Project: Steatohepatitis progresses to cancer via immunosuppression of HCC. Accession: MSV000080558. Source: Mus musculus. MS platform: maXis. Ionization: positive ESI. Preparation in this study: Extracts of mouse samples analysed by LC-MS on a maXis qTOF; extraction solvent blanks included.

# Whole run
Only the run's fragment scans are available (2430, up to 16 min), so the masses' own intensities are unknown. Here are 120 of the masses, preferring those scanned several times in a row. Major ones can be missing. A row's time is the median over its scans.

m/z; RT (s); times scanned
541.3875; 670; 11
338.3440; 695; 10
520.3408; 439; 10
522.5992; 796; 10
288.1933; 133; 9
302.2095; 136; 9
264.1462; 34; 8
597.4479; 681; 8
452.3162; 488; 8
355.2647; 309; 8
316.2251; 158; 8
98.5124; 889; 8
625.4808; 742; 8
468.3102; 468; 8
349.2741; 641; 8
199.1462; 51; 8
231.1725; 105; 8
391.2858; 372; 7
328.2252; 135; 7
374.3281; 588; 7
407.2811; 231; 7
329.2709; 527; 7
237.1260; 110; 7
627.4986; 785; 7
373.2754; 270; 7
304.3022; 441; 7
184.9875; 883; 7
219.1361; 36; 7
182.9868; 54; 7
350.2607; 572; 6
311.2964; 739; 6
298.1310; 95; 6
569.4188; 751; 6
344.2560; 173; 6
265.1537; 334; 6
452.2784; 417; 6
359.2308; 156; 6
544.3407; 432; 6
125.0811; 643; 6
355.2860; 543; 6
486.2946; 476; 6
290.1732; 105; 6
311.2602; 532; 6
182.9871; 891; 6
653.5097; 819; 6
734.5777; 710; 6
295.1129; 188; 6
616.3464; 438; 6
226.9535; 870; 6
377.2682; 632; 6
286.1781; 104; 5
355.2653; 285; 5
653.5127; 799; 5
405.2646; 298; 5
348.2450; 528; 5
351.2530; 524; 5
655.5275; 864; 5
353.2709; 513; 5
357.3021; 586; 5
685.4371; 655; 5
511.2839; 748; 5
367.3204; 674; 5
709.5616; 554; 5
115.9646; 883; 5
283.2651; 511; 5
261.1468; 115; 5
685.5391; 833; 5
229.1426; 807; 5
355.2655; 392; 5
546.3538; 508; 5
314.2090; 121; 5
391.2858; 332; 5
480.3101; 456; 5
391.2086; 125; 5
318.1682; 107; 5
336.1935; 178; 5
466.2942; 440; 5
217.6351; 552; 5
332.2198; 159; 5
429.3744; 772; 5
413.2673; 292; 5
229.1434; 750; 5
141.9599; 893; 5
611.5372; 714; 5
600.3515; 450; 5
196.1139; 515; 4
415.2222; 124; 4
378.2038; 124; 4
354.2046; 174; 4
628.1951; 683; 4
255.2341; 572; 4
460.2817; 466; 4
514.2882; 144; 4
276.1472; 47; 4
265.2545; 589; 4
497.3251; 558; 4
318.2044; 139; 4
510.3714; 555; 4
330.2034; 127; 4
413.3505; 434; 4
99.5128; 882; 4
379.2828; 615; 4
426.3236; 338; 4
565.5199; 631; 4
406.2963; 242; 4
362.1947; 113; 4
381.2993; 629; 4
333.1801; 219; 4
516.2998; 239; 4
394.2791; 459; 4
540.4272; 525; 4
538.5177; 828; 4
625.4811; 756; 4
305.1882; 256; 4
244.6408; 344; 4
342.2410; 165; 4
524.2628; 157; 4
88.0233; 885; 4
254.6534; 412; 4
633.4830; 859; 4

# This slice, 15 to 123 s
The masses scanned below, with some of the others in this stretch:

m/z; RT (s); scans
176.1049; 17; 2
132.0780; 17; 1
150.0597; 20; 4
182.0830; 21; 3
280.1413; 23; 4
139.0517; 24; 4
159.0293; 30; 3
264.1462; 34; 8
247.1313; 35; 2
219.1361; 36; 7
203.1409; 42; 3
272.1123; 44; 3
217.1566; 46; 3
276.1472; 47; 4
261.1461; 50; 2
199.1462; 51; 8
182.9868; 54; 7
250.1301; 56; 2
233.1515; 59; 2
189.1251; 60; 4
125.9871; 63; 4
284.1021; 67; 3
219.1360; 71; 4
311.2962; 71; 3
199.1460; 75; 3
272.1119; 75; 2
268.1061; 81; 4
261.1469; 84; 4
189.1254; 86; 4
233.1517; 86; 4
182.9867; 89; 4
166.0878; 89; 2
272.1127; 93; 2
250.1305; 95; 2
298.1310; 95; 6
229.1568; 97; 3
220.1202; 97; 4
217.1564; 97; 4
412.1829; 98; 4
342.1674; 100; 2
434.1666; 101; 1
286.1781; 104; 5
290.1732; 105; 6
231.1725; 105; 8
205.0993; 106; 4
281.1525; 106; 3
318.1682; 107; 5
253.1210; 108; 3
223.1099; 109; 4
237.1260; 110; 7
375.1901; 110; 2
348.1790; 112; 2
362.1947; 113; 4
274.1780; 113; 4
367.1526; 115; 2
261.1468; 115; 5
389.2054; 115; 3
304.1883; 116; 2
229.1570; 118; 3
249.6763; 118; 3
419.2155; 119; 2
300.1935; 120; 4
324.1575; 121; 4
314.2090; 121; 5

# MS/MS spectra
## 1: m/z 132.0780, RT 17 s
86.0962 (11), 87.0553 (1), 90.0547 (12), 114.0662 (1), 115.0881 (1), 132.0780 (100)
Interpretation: Best structure, with high confidence: Creatine, CN(CC(=O)O)C(=N)N (C4H9N3O2, [M+H]+). Confidence 0.96. Class: Carboxylic acids and derivatives.
Fragment ions:
m/z 87.0553 C3H7N2O+ loss of CH3NO
m/z 90.0547 C3H8NO2+ loss of CH2N2
m/z 114.0662 C4H8N3O+ loss of H2O
m/z 132.0780 C4H10N3O2+ precursor
Structure candidates for C4H9N3O2 [M+H]+, most likely first:
Creatine, CN(CC(=O)O)C(=N)N, p=0.96
none of these, p=0.04

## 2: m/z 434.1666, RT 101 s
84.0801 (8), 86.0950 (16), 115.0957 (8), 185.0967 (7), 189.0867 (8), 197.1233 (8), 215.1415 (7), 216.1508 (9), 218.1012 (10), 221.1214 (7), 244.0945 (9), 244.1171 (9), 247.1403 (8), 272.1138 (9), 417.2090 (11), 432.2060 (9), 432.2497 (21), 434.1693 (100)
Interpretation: Composition C16H29NNaO11+; not identified further. Another ion of the same compound would help confirm this.

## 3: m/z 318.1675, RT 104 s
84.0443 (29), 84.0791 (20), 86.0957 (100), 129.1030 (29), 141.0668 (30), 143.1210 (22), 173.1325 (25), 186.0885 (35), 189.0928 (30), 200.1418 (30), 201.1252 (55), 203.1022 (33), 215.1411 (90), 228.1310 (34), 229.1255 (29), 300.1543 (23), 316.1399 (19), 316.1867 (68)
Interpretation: Ion C13H24N3O6+, likely [M+H]+ of C13H23N3O6; structure open. A better scan would help confirm this. Confidence 0.91.
Fragment ions:
m/z 84.0443 C4H6NO+
m/z 86.0957 C5H12N+
m/z 129.1030 C6H13N2O+ loss of C7H11NO5
m/z 141.0668 C6H9N2O2+ loss of C7H15NO4
m/z 186.0885 C7H12N3O3+ loss of C6H12O3
m/z 189.0928 C12H13O2+
m/z 201.1252 C9H17N2O3+ loss of C4H7NO3
m/z 203.1022 C8H15N2O4+ loss of C5H9NO2
m/z 215.1411 C10H19N2O3+ loss of C3H5NO3
m/z 300.1543 C13H22N3O5+ loss of H2O

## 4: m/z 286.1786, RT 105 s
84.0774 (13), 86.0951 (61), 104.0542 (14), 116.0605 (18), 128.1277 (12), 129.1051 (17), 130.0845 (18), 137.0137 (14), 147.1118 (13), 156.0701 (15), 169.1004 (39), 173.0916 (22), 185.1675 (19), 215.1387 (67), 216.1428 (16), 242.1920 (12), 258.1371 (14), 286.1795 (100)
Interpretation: Best ion formula, uncertain: C13H24N3O4+. A better scan would help confirm this.

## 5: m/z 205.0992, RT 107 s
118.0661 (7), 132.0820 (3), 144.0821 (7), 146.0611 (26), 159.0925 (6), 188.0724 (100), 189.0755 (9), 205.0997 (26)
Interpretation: Composition C11H13N2O2+; not identified further. Confidence 1.00. Class: Indoles and derivatives.
Fragment ions:
m/z 118.0661 C8H8N+ loss of C3H5NO2
m/z 144.0821 C10H10N+ loss of CH3NO2
m/z 146.0611 C9H8NO+ loss of C2H5NO
m/z 159.0925 C10H11N2+ loss of CH2O2
m/z 188.0724 C11H10NO2+ loss of NH3
m/z 205.0997 C11H13N2O2+ precursor

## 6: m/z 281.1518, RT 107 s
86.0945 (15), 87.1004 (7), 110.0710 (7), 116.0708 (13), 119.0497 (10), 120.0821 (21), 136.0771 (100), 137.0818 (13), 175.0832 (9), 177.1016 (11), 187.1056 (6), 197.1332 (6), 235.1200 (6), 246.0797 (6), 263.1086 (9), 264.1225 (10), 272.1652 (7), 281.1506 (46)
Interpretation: Composition C14H21N2O4+; not identified further. Confidence 0.96. Class: Carboxylic acids and derivatives.
Fragment ions:
m/z 116.0708 C5H10NO2+ loss of C9H11NO2
m/z 119.0497 C8H7O+ loss of C6H14N2O3
m/z 120.0821 C8H10N+ loss of C6H11NO4
m/z 136.0771 C8H10NO+ loss of C6H11NO3
m/z 177.1016 C10H13N2O+ loss of C4H8O3
m/z 264.1225 C14H18NO4+ loss of NH3
m/z 281.1506 C14H21N2O4+ precursor

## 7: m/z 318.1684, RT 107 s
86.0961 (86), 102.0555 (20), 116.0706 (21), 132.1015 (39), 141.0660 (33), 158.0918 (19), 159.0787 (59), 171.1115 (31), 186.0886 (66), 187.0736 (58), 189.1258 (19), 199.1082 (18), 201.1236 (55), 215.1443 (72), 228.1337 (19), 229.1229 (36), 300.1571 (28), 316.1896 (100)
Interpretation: Ion C13H24N3O6+, likely [M+H]+ of C13H23N3O6; structure open. A better scan would help confirm this. Confidence 0.91.
Fragment ions:
m/z 86.0961 C5H12N+
m/z 102.0555 C4H8NO2+
m/z 116.0706 C5H10NO2+
m/z 132.1015 C6H14NO2+ loss of C7H10N2O4
m/z 141.0660 C6H9N2O2+ loss of C7H15NO4
m/z 158.0918 C6H12N3O2+ loss of C7H12O4
m/z 159.0787 C6H11N2O3+ loss of C7H13NO3
m/z 186.0886 C7H12N3O3+ loss of C6H12O3
m/z 187.0736 C7H11N2O4+ loss of C6H13NO2
m/z 189.1258 C8H17N2O3+ loss of C5H7NO3
m/z 199.1082 C9H15N2O3+ loss of C4H9NO3
m/z 201.1236 C9H17N2O3+ loss of C4H7NO3
m/z 228.1337 C10H18N3O3+ loss of C3H6O3
m/z 300.1571 C13H22N3O5+ loss of H2O

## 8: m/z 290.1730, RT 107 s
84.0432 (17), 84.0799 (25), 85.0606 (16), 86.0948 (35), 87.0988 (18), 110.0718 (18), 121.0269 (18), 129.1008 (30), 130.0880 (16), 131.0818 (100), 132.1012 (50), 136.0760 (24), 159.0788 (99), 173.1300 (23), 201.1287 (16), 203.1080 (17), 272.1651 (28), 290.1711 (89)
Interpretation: Ion C12H24N3O5+, likely [M+H]+ of C12H23N3O5; structure open. A better scan would help confirm this. Confidence 0.88.
Fragment ions:
m/z 84.0432 C4H6NO+
m/z 84.0799 C5H10N+
m/z 110.0718 C5H8N3+ loss of C7H16O5
m/z 130.0880 C6H12NO2+ loss of C6H12N2O3
m/z 131.0818 C5H11N2O2+ loss of C7H13NO3
m/z 132.1012 C6H14NO2+ loss of C6H10N2O3
m/z 136.0760 C8H10NO+
m/z 159.0788 C6H11N2O3+ loss of C6H13NO2
m/z 173.1300 C8H17N2O2+ loss of C4H7NO3
m/z 290.1711 C12H24N3O5+ precursor

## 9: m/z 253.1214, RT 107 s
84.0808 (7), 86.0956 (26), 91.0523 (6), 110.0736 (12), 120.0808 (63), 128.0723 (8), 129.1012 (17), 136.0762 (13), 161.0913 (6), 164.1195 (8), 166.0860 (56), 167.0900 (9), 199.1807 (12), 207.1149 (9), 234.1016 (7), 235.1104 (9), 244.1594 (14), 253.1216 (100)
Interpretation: [M+H]+ of C12H16N2O4; probably Ser-phe, NC(CO)C(=O)NC(Cc1ccccc1)C(=O)O or a near isomer. Confidence 0.70. Class: Carboxylic acids and derivatives.
Fragment ions:
m/z 84.0808 C5H10N+ loss of C7H7NO4
m/z 86.0956 C5H12N+ loss of C7H5NO4
m/z 91.0523 C2H7N2O2+ loss of C10H10O2
m/z 120.0808 C8H10N+ loss of C4H7NO4
m/z 128.0723 C6H10NO2+ loss of C6H7NO2
m/z 129.1012 C6H13N2O+ loss of C6H4O3
m/z 136.0762 C8H10NO+ loss of C4H7NO3
m/z 161.0913 C6H13N2O3+ loss of C6H4O
m/z 166.0860 C9H12NO2+ loss of C3H5NO2
m/z 207.1149 C11H15N2O2+ loss of CH2O2
m/z 235.1104 C12H15N2O3+ loss of H2O
m/z 253.1216 C12H17N2O4+ precursor

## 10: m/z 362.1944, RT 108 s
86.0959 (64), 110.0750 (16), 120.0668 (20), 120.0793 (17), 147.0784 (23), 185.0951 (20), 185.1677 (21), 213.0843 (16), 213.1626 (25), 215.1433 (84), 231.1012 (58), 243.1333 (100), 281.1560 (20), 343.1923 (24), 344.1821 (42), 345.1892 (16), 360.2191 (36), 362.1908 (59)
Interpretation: Ion C15H28N3O7+, likely [M+H]+ of C15H27N3O7; structure open. Confidence 0.94.
Fragment ions:
m/z 86.0959 C5H12N+
m/z 120.0668 C4H10NO3+
m/z 147.0784 C5H11N2O3+
m/z 185.1677 C10H21N2O+ loss of C5H7NO6
m/z 213.1626 C11H21N2O2+ loss of C4H7NO5
m/z 231.1012 C14H15O3+
m/z 243.1333 C11H19N2O4+ loss of C4H9NO3
m/z 344.1821 C15H26N3O6+ loss of H2O
m/z 362.1908 C15H28N3O7+ precursor

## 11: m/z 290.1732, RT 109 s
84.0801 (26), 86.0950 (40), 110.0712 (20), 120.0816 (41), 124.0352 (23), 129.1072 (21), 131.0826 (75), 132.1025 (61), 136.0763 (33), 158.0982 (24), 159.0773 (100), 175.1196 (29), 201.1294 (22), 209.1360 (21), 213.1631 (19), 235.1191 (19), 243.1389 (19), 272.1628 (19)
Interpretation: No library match. Tentative formulas, best first: C12H24N3O5+, score 0.83. Top candidate: [M+H]+ of C12H23N3O5. If C12H24N3O5+: peaks explained: 272.1628 C12H22N3O4+, 159.0773 C6H11N2O3+, 158.0982 C11H12N+, 136.0763 C8H10NO+, 132.1025 C6H14NO2+, 131.0826 C5H11N2O2+, 120.0816 C8H10N+, 110.0712 C5H8N3+, 86.0950 C5H12N+, 84.0801 C5H10N+. Precursor loses H2O to 272.1628.

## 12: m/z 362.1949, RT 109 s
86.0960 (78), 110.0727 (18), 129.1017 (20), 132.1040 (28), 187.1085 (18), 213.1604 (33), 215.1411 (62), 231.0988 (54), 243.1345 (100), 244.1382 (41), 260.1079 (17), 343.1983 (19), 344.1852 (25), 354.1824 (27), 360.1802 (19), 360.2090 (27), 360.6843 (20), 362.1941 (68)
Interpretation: Ion C15H28N3O7+, likely [M+H]+ of C15H27N3O7; structure open. A better scan would help confirm this. Confidence 0.93.
Fragment ions:
m/z 86.0960 C5H12N+
m/z 110.0727 C5H8N3+
m/z 129.1017 C6H13N2O+
m/z 132.1040 C6H14NO2+
m/z 187.1085 C8H15N2O3+ loss of C7H13NO4
m/z 213.1604 C11H21N2O2+ loss of C4H7NO5
m/z 215.1411 C10H19N2O3+ loss of C5H9NO4
m/z 231.0988 C9H15N2O5+ loss of C6H13NO2
m/z 243.1345 C11H19N2O4+ loss of C4H9NO3
m/z 344.1852 C15H26N3O6+ loss of H2O
m/z 362.1941 C15H28N3O7+ precursor

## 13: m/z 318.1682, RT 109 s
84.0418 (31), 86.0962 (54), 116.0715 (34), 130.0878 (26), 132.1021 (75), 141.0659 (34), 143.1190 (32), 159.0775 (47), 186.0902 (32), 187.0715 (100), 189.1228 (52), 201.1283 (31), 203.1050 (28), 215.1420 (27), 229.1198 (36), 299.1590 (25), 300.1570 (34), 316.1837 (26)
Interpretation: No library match. Formula: undetermined. Precursor loses H2O to 300.1570, C5H7NO3 to 189.1228. Fragments with one fitting formula: 116.0715 C5H10NO2+, 86.0962 C5H12N+.

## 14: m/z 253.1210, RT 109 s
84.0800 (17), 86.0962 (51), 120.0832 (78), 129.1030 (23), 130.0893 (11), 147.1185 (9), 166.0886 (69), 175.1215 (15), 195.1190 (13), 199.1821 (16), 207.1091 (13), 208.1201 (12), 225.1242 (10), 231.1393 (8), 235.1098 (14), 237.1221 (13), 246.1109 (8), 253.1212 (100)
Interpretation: Tentatively Ser-phe, NC(CO)C(=O)NC(Cc1ccccc1)C(=O)O or a related isomer (C12H16N2O4, [M+H]+). Confidence 0.70. Class: Carboxylic acids and derivatives.
Fragment ions:
m/z 84.0800 C5H10N+ loss of C7H7NO4
m/z 86.0962 C5H12N+ loss of C7H5NO4
m/z 129.1030 C6H13N2O+ loss of C6H4O3
m/z 147.1185 C11H15+ loss of CH2N2O4
m/z 166.0886 C9H12NO2+ loss of C3H5NO2
m/z 225.1242 C11H17N2O3+ loss of CO
m/z 235.1098 C12H15N2O3+ loss of H2O
m/z 253.1212 C12H17N2O4+ precursor

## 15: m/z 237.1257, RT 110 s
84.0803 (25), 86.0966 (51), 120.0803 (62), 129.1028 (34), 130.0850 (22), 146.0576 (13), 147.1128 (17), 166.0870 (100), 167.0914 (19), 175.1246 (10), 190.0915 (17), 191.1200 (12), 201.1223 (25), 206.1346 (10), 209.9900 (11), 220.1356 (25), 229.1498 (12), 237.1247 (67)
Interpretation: Tentatively Ala-phe, CC(N)C(=O)NC(Cc1ccccc1)C(=O)O or a related isomer (C12H16N2O3, [M+H]+). Confidence 0.56.
Fragment ions:
m/z 84.0803 C5H10N+ loss of C7H7NO3
m/z 86.0966 C5H12N+ loss of C7H5NO3
m/z 120.0803 C8H10N+ loss of C4H7NO3
m/z 129.1028 C6H13N2O+ loss of C6H4O2
m/z 130.0850 C6H12NO2+ loss of C6H5NO
m/z 166.0870 C9H12NO2+ loss of C3H5NO
m/z 175.1246 C11H15N2+ loss of CH2O3
m/z 191.1200 C11H15N2O+ loss of CH2O2
m/z 237.1247 C12H17N2O3+ precursor
Structure candidates for C12H16N2O3 [M+H]+, most likely first:
Ala-phe, CC(N)C(=O)NC(Cc1ccccc1)C(=O)O, p=0.23
beta-Ala-Phe, NCCC(=O)NC(Cc1ccccc1)C(=O)O, p=0.15
none of these, p=0.62

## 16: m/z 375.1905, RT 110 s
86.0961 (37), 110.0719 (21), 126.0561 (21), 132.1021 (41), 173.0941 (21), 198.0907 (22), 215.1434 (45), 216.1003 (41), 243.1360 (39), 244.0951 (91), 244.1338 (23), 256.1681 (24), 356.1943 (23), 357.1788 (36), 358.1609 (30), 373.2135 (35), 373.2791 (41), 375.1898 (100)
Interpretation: Ion C15H27N4O7+, likely [M+H]+ of C15H26N4O7; structure open. A better scan would help confirm this. Confidence 0.89.
Fragment ions:
m/z 86.0961 C5H12N+
m/z 110.0719 C5H8N3+
m/z 126.0561 C6H8NO2+
m/z 132.1021 C6H14NO2+
m/z 173.0941 C7H13N2O3+
m/z 243.1360 C11H19N2O4+ loss of C4H8N2O3
m/z 256.1681 C12H22N3O3+ loss of C3H5NO4
m/z 357.1788 C15H25N4O6+ loss of H2O
m/z 358.1609 C15H24N3O7+ loss of NH3
m/z 375.1898 C15H27N4O7+ precursor

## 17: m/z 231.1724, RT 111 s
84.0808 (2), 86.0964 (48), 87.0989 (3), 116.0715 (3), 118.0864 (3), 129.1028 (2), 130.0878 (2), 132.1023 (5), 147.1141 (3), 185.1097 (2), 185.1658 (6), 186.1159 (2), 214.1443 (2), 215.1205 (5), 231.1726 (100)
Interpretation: Ion C11H23N2O3+, likely [M+H]+ of C11H22N2O3; structure open. Confidence 0.97. Class: Carboxylic acids and derivatives.
Fragment ions:
m/z 86.0964 C5H12N+ loss of C6H11NO3
m/z 116.0715 C5H10NO2+ loss of C6H13NO
m/z 118.0864 C5H12NO2+ loss of C6H11NO
m/z 132.1023 C6H14NO2+ loss of C5H9NO
m/z 147.1141 C6H15N2O2+ loss of C5H8O
m/z 185.1658 C10H21N2O+ loss of CH2O2
m/z 214.1443 C11H20NO3+ loss of NH3
m/z 231.1726 C11H23N2O3+ precursor

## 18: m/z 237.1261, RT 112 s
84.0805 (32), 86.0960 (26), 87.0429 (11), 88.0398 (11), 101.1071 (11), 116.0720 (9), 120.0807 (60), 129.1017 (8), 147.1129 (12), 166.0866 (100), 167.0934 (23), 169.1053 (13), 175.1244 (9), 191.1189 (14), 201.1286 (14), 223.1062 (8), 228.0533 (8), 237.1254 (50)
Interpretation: Ion C12H17N2O3+, likely [M+H]+ of C12H16N2O3; structure open. Confidence 0.82. Class: Carboxylic acids and derivatives.
Fragment ions:
m/z 84.0805 C5H10N+ loss of C7H7NO3
m/z 86.0960 C5H12N+ loss of C7H5NO3
m/z 87.0429 C4H7O2+ loss of C8H10N2O
m/z 88.0398 C3H6NO2+ loss of C9H11NO
m/z 101.1071 C5H13N2+ loss of C7H4O3
m/z 116.0720 C5H10NO2+ loss of C7H7NO
m/z 120.0807 C8H10N+ loss of C4H7NO3
m/z 129.1017 C6H13N2O+ loss of C6H4O2
m/z 166.0866 C9H12NO2+ loss of C3H5NO
m/z 175.1244 C11H15N2+ loss of CH2O3
m/z 191.1189 C11H15N2O+ loss of CH2O2
m/z 223.1062 C11H15N2O3+ loss of CH2
m/z 237.1254 C12H17N2O3+ precursor
Structure candidates for C12H16N2O3 [M+H]+, most likely first:
Ala-phe, CC(N)C(=O)NC(Cc1ccccc1)C(=O)O, p=0.23
beta-Ala-Phe, NCCC(=O)NC(Cc1ccccc1)C(=O)O, p=0.04
none of these, p=0.73

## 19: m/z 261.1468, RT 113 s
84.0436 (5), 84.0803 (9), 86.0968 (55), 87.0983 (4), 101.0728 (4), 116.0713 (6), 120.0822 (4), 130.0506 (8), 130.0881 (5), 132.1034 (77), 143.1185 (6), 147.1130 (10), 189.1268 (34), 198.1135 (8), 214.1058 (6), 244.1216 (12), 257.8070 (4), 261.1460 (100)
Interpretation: [M+H]+ of C11H20N2O5; probably gamma-Glutamylleucine, CC(C)CC(NC(=O)CCC(N)C(=O)O)C(=O)O or a near isomer. Confidence 0.75. Class: Carboxylic acids and derivatives.
Fragment ions:
m/z 84.0436 C4H6NO+ loss of C7H15NO4
m/z 84.0803 C5H10N+ loss of C6H11NO5
m/z 86.0968 C5H12N+ loss of C6H9NO5
m/z 101.0728 C4H9N2O+ loss of C7H12O4
m/z 116.0713 C5H10NO2+ loss of C6H11NO3
m/z 120.0822 C8H10N+
m/z 130.0506 C5H8NO3+ loss of C6H13NO2
m/z 130.0881 C6H12NO2+ loss of C5H9NO3
m/z 132.1034 C6H14NO2+ loss of C5H7NO3
m/z 143.1185 C7H15N2O+ loss of C4H6O4
m/z 147.1130 C6H15N2O2+ loss of C5H6O3
m/z 198.1135 C10H16NO3+ loss of CH5NO2
m/z 214.1058 C10H16NO4+ loss of CH5NO
m/z 244.1216 C11H18NO5+ loss of NH3
m/z 261.1460 C11H21N2O5+ precursor
Structure candidates for C11H20N2O5 [M+H]+, most likely first:
gamma-Glutamylleucine, CC(C)CC(NC(=O)CCC(N)C(=O)O)C(=O)O, p=0.17
gamma-Glu-Ile, CCC(C)C(NC(=O)CCC(N)C(=O)O)C(=O)O, p=0.17
none of these, p=0.66

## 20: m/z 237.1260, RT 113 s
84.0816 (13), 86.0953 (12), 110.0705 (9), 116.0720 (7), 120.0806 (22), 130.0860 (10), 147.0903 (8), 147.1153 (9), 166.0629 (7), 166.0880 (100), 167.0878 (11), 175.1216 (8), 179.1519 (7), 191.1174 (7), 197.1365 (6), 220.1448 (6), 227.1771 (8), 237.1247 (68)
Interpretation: Ion C12H17N2O3+, likely [M+H]+ of C12H16N2O3; structure open. Confidence 0.82. Class: Carboxylic acids and derivatives.
Fragment ions:
m/z 84.0816 C5H10N+ loss of C7H7NO3
m/z 86.0953 C5H12N+ loss of C7H5NO3
m/z 116.0720 C5H10NO2+ loss of C7H7NO
m/z 120.0806 C8H10N+ loss of C4H7NO3
m/z 130.0860 C6H12NO2+ loss of C6H5NO
m/z 166.0880 C9H12NO2+ loss of C3H5NO
m/z 191.1174 C11H15N2O+ loss of CH2O2
m/z 237.1247 C12H17N2O3+ precursor
Structure candidates for C12H16N2O3 [M+H]+, most likely first:
Ala-phe, CC(N)C(=O)NC(Cc1ccccc1)C(=O)O, p=0.22
beta-Ala-Phe, NCCC(=O)NC(Cc1ccccc1)C(=O)O, p=0.05
none of these, p=0.73

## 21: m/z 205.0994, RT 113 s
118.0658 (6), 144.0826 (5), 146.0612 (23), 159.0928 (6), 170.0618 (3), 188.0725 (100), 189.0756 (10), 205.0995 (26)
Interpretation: Likely Tryptophan, NC(Cc1c[nH]c2ccccc12)C(=O)O (C11H12N2O2, [M+H]+). Confidence 0.84. Class: Indoles and derivatives.
Fragment ions:
m/z 118.0658 C8H8N+ (piece *c1c[nH]c2ccccc12)
m/z 144.0826 C10H10N+ loss of CH3NO2
m/z 146.0612 C9H8NO+ loss of C2H5NO
m/z 159.0928 C10H11N2+ tryptophan immonium
m/z 188.0725 C11H10NO2+ loss of NH3
m/z 205.0995 C11H13N2O2+ precursor
Structure candidates for C11H12N2O2 [M+H]+, most likely first:
Tryptophan, NC(Cc1c[nH]c2ccccc12)C(=O)O, p=0.84
none of these, p=0.16

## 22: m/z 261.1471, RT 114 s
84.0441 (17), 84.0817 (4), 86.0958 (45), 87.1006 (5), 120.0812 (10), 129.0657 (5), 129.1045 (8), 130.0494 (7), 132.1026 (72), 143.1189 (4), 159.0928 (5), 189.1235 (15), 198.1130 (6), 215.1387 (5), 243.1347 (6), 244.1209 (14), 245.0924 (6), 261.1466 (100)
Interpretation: [M+H]+ of C11H20N2O5; probably gamma-Glutamylleucine, CC(C)CC(NC(=O)CCC(N)C(=O)O)C(=O)O or a near isomer. Confidence 0.75. Class: Carboxylic acids and derivatives.
Fragment ions:
m/z 84.0441 C4H6NO+ loss of C7H15NO4
m/z 84.0817 C5H10N+ loss of C6H11NO5
m/z 86.0958 C5H12N+ loss of C6H9NO5
m/z 120.0812 C8H10N+
m/z 129.0657 C5H9N2O2+ loss of C6H12O3
m/z 129.1045 C6H13N2O+ loss of C5H8O4
m/z 130.0494 C5H8NO3+ loss of C6H13NO2
m/z 132.1026 C6H14NO2+ loss of C5H7NO3
m/z 143.1189 C7H15N2O+ loss of C4H6O4
m/z 159.0928 C10H11N2+
m/z 189.1235 C8H17N2O3+ loss of C3H4O2
m/z 198.1130 C10H16NO3+ loss of CH5NO2
m/z 215.1387 C10H19N2O3+ loss of CH2O2
m/z 243.1347 C11H19N2O4+ loss of H2O
m/z 244.1209 C11H18NO5+ loss of NH3
m/z 261.1466 C11H21N2O5+ precursor
Structure candidates for C11H20N2O5 [M+H]+, most likely first:
gamma-Glutamylleucine, CC(C)CC(NC(=O)CCC(N)C(=O)O)C(=O)O, p=0.17
gamma-Glu-Ile, CCC(C)C(NC(=O)CCC(N)C(=O)O)C(=O)O, p=0.17
none of these, p=0.66

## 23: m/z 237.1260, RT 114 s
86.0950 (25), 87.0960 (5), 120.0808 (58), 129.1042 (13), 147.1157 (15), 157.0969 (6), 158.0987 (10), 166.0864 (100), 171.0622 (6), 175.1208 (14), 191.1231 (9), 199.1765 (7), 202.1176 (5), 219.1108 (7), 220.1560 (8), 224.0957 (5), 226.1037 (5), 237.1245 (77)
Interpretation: Ion C12H17N2O3+, likely [M+H]+ of C12H16N2O3; structure open. Confidence 0.93. Class: Carboxylic acids and derivatives. A better scan would help confirm this.
Fragment ions:
m/z 86.0950 C5H12N+ loss of C7H5NO3
m/z 120.0808 C8H10N+ loss of C4H7NO3
m/z 129.1042 C6H13N2O+ loss of C6H4O2
m/z 147.1157 C11H15+ loss of CH2N2O3
m/z 157.0969 C7H13N2O2+ loss of C5H4O
m/z 158.0987 C11H12N+ loss of CH5NO3
m/z 166.0864 C9H12NO2+ loss of C3H5NO
m/z 237.1245 C12H17N2O3+ precursor
Structure candidates for C12H16N2O3 [M+H]+, most likely first:
Ala-phe, CC(N)C(=O)NC(Cc1ccccc1)C(=O)O, p=0.23
beta-Ala-Phe, NCCC(=O)NC(Cc1ccccc1)C(=O)O, p=0.05
none of these, p=0.72

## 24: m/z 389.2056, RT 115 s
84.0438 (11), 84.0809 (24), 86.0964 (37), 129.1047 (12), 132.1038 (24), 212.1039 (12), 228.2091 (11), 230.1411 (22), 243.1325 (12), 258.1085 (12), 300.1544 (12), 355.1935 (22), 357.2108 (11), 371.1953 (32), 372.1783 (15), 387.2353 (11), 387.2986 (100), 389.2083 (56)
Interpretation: Ion C16H29N4O7+, likely [M+H]+ of C16H28N4O7; structure open. A better scan would help confirm this. Confidence 0.91.
Fragment ions:
m/z 84.0438 C4H6NO+
m/z 84.0809 C5H10N+
m/z 86.0964 C5H12N+
m/z 132.1038 C6H14NO2+
m/z 212.1039 C9H14N3O3+ loss of C7H15NO4
m/z 228.2091 C12H26N3O+ loss of C4H3NO6
m/z 230.1411 C11H20NO4+ loss of C5H9N3O3
m/z 258.1085 C10H16N3O5+ loss of C6H13NO2
m/z 300.1544 C13H22N3O5+ loss of C3H7NO2
m/z 371.1953 C16H27N4O6+ loss of H2O
m/z 372.1783 C16H26N3O7+ loss of NH3
m/z 389.2083 C16H29N4O7+ precursor

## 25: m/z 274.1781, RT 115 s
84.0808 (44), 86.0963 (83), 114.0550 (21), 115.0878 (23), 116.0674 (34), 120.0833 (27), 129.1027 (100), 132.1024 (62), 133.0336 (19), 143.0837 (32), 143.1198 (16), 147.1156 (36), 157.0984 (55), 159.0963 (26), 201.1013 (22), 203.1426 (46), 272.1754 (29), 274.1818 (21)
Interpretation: Ion C12H24N3O4+, likely [M+H]+ of C12H23N3O4; structure open. Confidence 0.78.
Fragment ions:
m/z 84.0808 C5H10N+ loss of C7H14N2O4
m/z 86.0963 C5H12N+ loss of C7H12N2O4
m/z 114.0550 C5H8NO2+ loss of C7H16N2O2
m/z 115.0878 C5H11N2O+ loss of C7H13NO3
m/z 129.1027 C6H13N2O+ loss of C6H11NO3
m/z 132.1024 C6H14NO2+ loss of C6H10N2O2
m/z 143.0837 C6H11N2O2+ loss of C6H13NO2
m/z 143.1198 C7H15N2O+ loss of C5H9NO3
m/z 147.1156 C11H15+
m/z 157.0984 C7H13N2O2+ loss of C5H11NO2
Structure candidates for C12H23N3O4 [M+H]+, most likely first:
Ala-Ala-Ile, CCC(C)C(NC(=O)C(C)NC(=O)C(C)N)C(=O)O, p=0.05
Ala-Ala-Leu, CC(C)CC(NC(=O)C(C)NC(=O)C(C)N)C(=O)O, p=0.04
CCOC(=O)C(C)NC(=O)C(NC(N)=O)C(C)CC, p=0.03
none of these, p=0.88

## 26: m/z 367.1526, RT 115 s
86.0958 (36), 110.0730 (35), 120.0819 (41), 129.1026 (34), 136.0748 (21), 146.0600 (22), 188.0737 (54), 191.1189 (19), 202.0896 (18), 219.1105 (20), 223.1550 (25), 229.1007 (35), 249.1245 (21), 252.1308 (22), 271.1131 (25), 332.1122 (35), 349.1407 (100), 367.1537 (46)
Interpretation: Best ion formula, uncertain: C17H23N2O7+. Confidence 0.54.
Fragment ions:
m/z 86.0958 C5H12N+
m/z 120.0819 C8H10N+
m/z 129.1026 C6H13N2O+
m/z 136.0748 C8H10NO+
m/z 146.0600 C9H8NO+
m/z 191.1189 C11H15N2O+ loss of C6H8O6
m/z 229.1007 C13H13N2O2+ loss of C4H10O5
m/z 249.1245 C13H17N2O3+ loss of C4H6O4
m/z 332.1122 C17H18NO6+ loss of H2O + NH3
m/z 349.1407 C17H21N2O6+ loss of H2O
m/z 367.1537 C17H23N2O7+ precursor

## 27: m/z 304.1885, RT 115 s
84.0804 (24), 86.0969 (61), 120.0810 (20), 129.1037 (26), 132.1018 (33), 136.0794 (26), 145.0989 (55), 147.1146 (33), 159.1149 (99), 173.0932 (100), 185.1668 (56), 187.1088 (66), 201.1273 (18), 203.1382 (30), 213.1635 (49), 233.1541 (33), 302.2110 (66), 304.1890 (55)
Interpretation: Ion C13H26N3O5+, likely [M+H]+ of C13H25N3O5; structure open. Confidence 0.78.
Fragment ions:
m/z 84.0804 C5H10N+
m/z 86.0969 C5H12N+
m/z 120.0810 C8H10N+
m/z 129.1037 C6H13N2O+ loss of C7H13NO4
m/z 132.1018 C6H14NO2+ loss of C7H12N2O3
m/z 145.0989 C6H13N2O2+ loss of C7H13NO3
m/z 147.1146 C6H15N2O2+ loss of C7H11NO3
m/z 159.1149 C7H15N2O2+ loss of C6H11NO3
m/z 173.0932 C7H13N2O3+ loss of C6H13NO2
m/z 185.1668 C10H21N2O+ loss of C3H5NO4
m/z 187.1088 C8H15N2O3+ loss of C5H11NO2
m/z 203.1382 C9H19N2O3+ loss of C4H7NO2
m/z 304.1890 C13H26N3O5+ precursor

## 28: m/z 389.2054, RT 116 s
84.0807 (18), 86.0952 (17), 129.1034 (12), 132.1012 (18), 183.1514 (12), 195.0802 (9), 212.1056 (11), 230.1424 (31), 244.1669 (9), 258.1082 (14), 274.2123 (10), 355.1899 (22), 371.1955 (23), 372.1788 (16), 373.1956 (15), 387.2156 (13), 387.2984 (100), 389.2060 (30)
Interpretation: Ion C16H29N4O7+, likely [M+H]+ of C16H28N4O7; structure open. Confidence 0.90.
Fragment ions:
m/z 84.0807 C5H10N+
m/z 86.0952 C5H12N+
m/z 129.1034 C6H13N2O+
m/z 183.1514 C10H19N2O+
m/z 195.0802 C14H11O+
m/z 244.1669 C11H22N3O3+ loss of C5H7NO4
m/z 258.1082 C10H16N3O5+ loss of C6H13NO2
m/z 274.2123 C13H28N3O3+ loss of C3HNO4
m/z 371.1955 C16H27N4O6+ loss of H2O
m/z 372.1788 C16H26N3O7+ loss of NH3
m/z 389.2060 C16H29N4O7+ precursor

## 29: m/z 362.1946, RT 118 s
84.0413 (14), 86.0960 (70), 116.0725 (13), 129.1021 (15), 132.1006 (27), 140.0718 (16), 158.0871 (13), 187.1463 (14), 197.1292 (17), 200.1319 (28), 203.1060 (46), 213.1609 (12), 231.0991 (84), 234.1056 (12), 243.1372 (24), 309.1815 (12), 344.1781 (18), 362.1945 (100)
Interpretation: Ion C15H28N3O7+, likely [M+H]+ of C15H27N3O7; structure open. A better scan would help confirm this. Confidence 0.90.
Fragment ions:
m/z 86.0960 C5H12N+
m/z 116.0725 C5H10NO2+
m/z 129.1021 C6H13N2O+
m/z 132.1006 C6H14NO2+
m/z 140.0718 C7H10NO2+
m/z 187.1463 C9H19N2O2+ loss of C6H9NO5
m/z 197.1292 C10H17N2O2+ loss of C5H11NO5
m/z 203.1060 C13H15O2+
m/z 213.1609 C11H21N2O2+ loss of C4H7NO5
m/z 231.0991 C9H15N2O5+ loss of C6H13NO2
m/z 362.1945 C15H28N3O7+ precursor

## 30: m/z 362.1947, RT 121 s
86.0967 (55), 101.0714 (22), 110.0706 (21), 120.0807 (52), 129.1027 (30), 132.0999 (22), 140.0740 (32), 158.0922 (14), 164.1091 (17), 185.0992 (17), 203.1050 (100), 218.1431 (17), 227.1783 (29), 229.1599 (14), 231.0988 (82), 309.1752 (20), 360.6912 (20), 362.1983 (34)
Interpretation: Ion C15H28N3O7+, likely [M+H]+ of C15H27N3O7; structure open. A better scan would help confirm this. Confidence 0.90.
Fragment ions:
m/z 86.0967 C5H12N+
m/z 101.0714 C4H9N2O+
m/z 110.0706 C5H8N3+
m/z 120.0807 C8H10N+
m/z 129.1027 C6H13N2O+
m/z 158.0922 C6H12N3O2+
m/z 164.1091 C10H14NO+ loss of C5H14N2O6
m/z 203.1050 C8H15N2O4+ loss of C7H13NO3
m/z 227.1783 C12H23N2O2+ loss of C3H5NO5
m/z 231.0988 C9H15N2O5+ loss of C6H13NO2

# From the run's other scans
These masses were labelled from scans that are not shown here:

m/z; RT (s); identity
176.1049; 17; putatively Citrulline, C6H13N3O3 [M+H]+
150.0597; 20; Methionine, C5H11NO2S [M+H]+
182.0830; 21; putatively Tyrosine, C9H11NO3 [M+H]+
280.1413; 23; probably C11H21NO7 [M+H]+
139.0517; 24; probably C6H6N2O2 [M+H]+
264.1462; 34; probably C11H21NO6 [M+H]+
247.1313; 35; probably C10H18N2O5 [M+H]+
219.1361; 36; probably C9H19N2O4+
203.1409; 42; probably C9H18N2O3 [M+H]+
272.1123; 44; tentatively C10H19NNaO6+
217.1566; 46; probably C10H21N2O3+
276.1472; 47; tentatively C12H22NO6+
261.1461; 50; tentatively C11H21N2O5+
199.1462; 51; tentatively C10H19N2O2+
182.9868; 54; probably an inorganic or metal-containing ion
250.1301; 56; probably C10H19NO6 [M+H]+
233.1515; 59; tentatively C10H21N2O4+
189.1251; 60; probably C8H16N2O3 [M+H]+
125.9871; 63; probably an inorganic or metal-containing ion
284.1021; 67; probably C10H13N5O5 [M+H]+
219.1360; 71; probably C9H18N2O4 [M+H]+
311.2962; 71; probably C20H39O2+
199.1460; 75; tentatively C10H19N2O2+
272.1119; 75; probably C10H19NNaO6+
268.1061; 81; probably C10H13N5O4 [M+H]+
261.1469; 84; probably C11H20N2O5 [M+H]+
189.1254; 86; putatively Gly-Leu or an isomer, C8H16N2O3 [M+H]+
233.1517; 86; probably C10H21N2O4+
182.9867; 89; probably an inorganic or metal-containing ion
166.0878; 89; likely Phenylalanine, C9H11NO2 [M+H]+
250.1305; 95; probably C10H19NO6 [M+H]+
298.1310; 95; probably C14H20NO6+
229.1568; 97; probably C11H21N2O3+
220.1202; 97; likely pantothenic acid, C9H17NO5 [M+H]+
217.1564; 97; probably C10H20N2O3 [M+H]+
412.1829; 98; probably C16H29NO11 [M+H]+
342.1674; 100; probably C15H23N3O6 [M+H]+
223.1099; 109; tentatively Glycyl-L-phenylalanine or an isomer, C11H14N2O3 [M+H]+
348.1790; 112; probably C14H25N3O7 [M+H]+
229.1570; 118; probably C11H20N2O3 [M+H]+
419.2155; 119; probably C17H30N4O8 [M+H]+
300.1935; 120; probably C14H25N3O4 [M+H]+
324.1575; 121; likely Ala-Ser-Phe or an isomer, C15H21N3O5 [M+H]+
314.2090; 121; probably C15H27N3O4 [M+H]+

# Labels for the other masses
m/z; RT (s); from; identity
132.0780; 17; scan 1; Creatine, C4H9N3O2 [M+H]+
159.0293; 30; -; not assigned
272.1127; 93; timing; probably [M+Na]+ of the molecule that gives 250.1305 (C10H19NO6)
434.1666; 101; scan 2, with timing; probably [M+Na]+ of the molecule that gives 412.1829 (C16H29NO11)
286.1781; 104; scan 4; tentatively C13H24N3O4+
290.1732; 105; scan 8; probably C12H23N3O5 [M+H]+
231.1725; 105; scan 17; probably C11H22N2O3 [M+H]+
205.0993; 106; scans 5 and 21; likely Tryptophan, C11H12N2O2 [M+H]+
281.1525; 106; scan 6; C14H21N2O4+
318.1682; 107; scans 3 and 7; probably C13H23N3O6 [M+H]+
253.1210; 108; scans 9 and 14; likely Ser-phe or an isomer, C12H16N2O4 [M+H]+
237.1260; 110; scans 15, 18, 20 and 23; tentatively Ala-phe or an isomer, C12H16N2O3 [M+H]+
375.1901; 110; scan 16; probably C15H26N4O7 [M+H]+
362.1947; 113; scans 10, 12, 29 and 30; probably C15H27N3O7 [M+H]+
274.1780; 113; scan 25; probably C12H23N3O4 [M+H]+
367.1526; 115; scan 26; tentatively C17H23N2O7+
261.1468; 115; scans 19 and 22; likely gamma-Glutamylleucine or an isomer, C11H20N2O5 [M+H]+
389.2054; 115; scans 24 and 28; probably C16H28N4O7 [M+H]+
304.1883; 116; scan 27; probably C13H25N3O5 [M+H]+
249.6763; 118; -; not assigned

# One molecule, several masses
- At 95 s, 2 masses probably come from one molecule, C10H19NO6: 250.1305 [M+H]+ and 272.1127 [M+Na]+.
- At 98 s, 2 masses probably come from one molecule, C16H29NO11: 412.1829 [M+H]+ and 434.1666 [M+Na]+.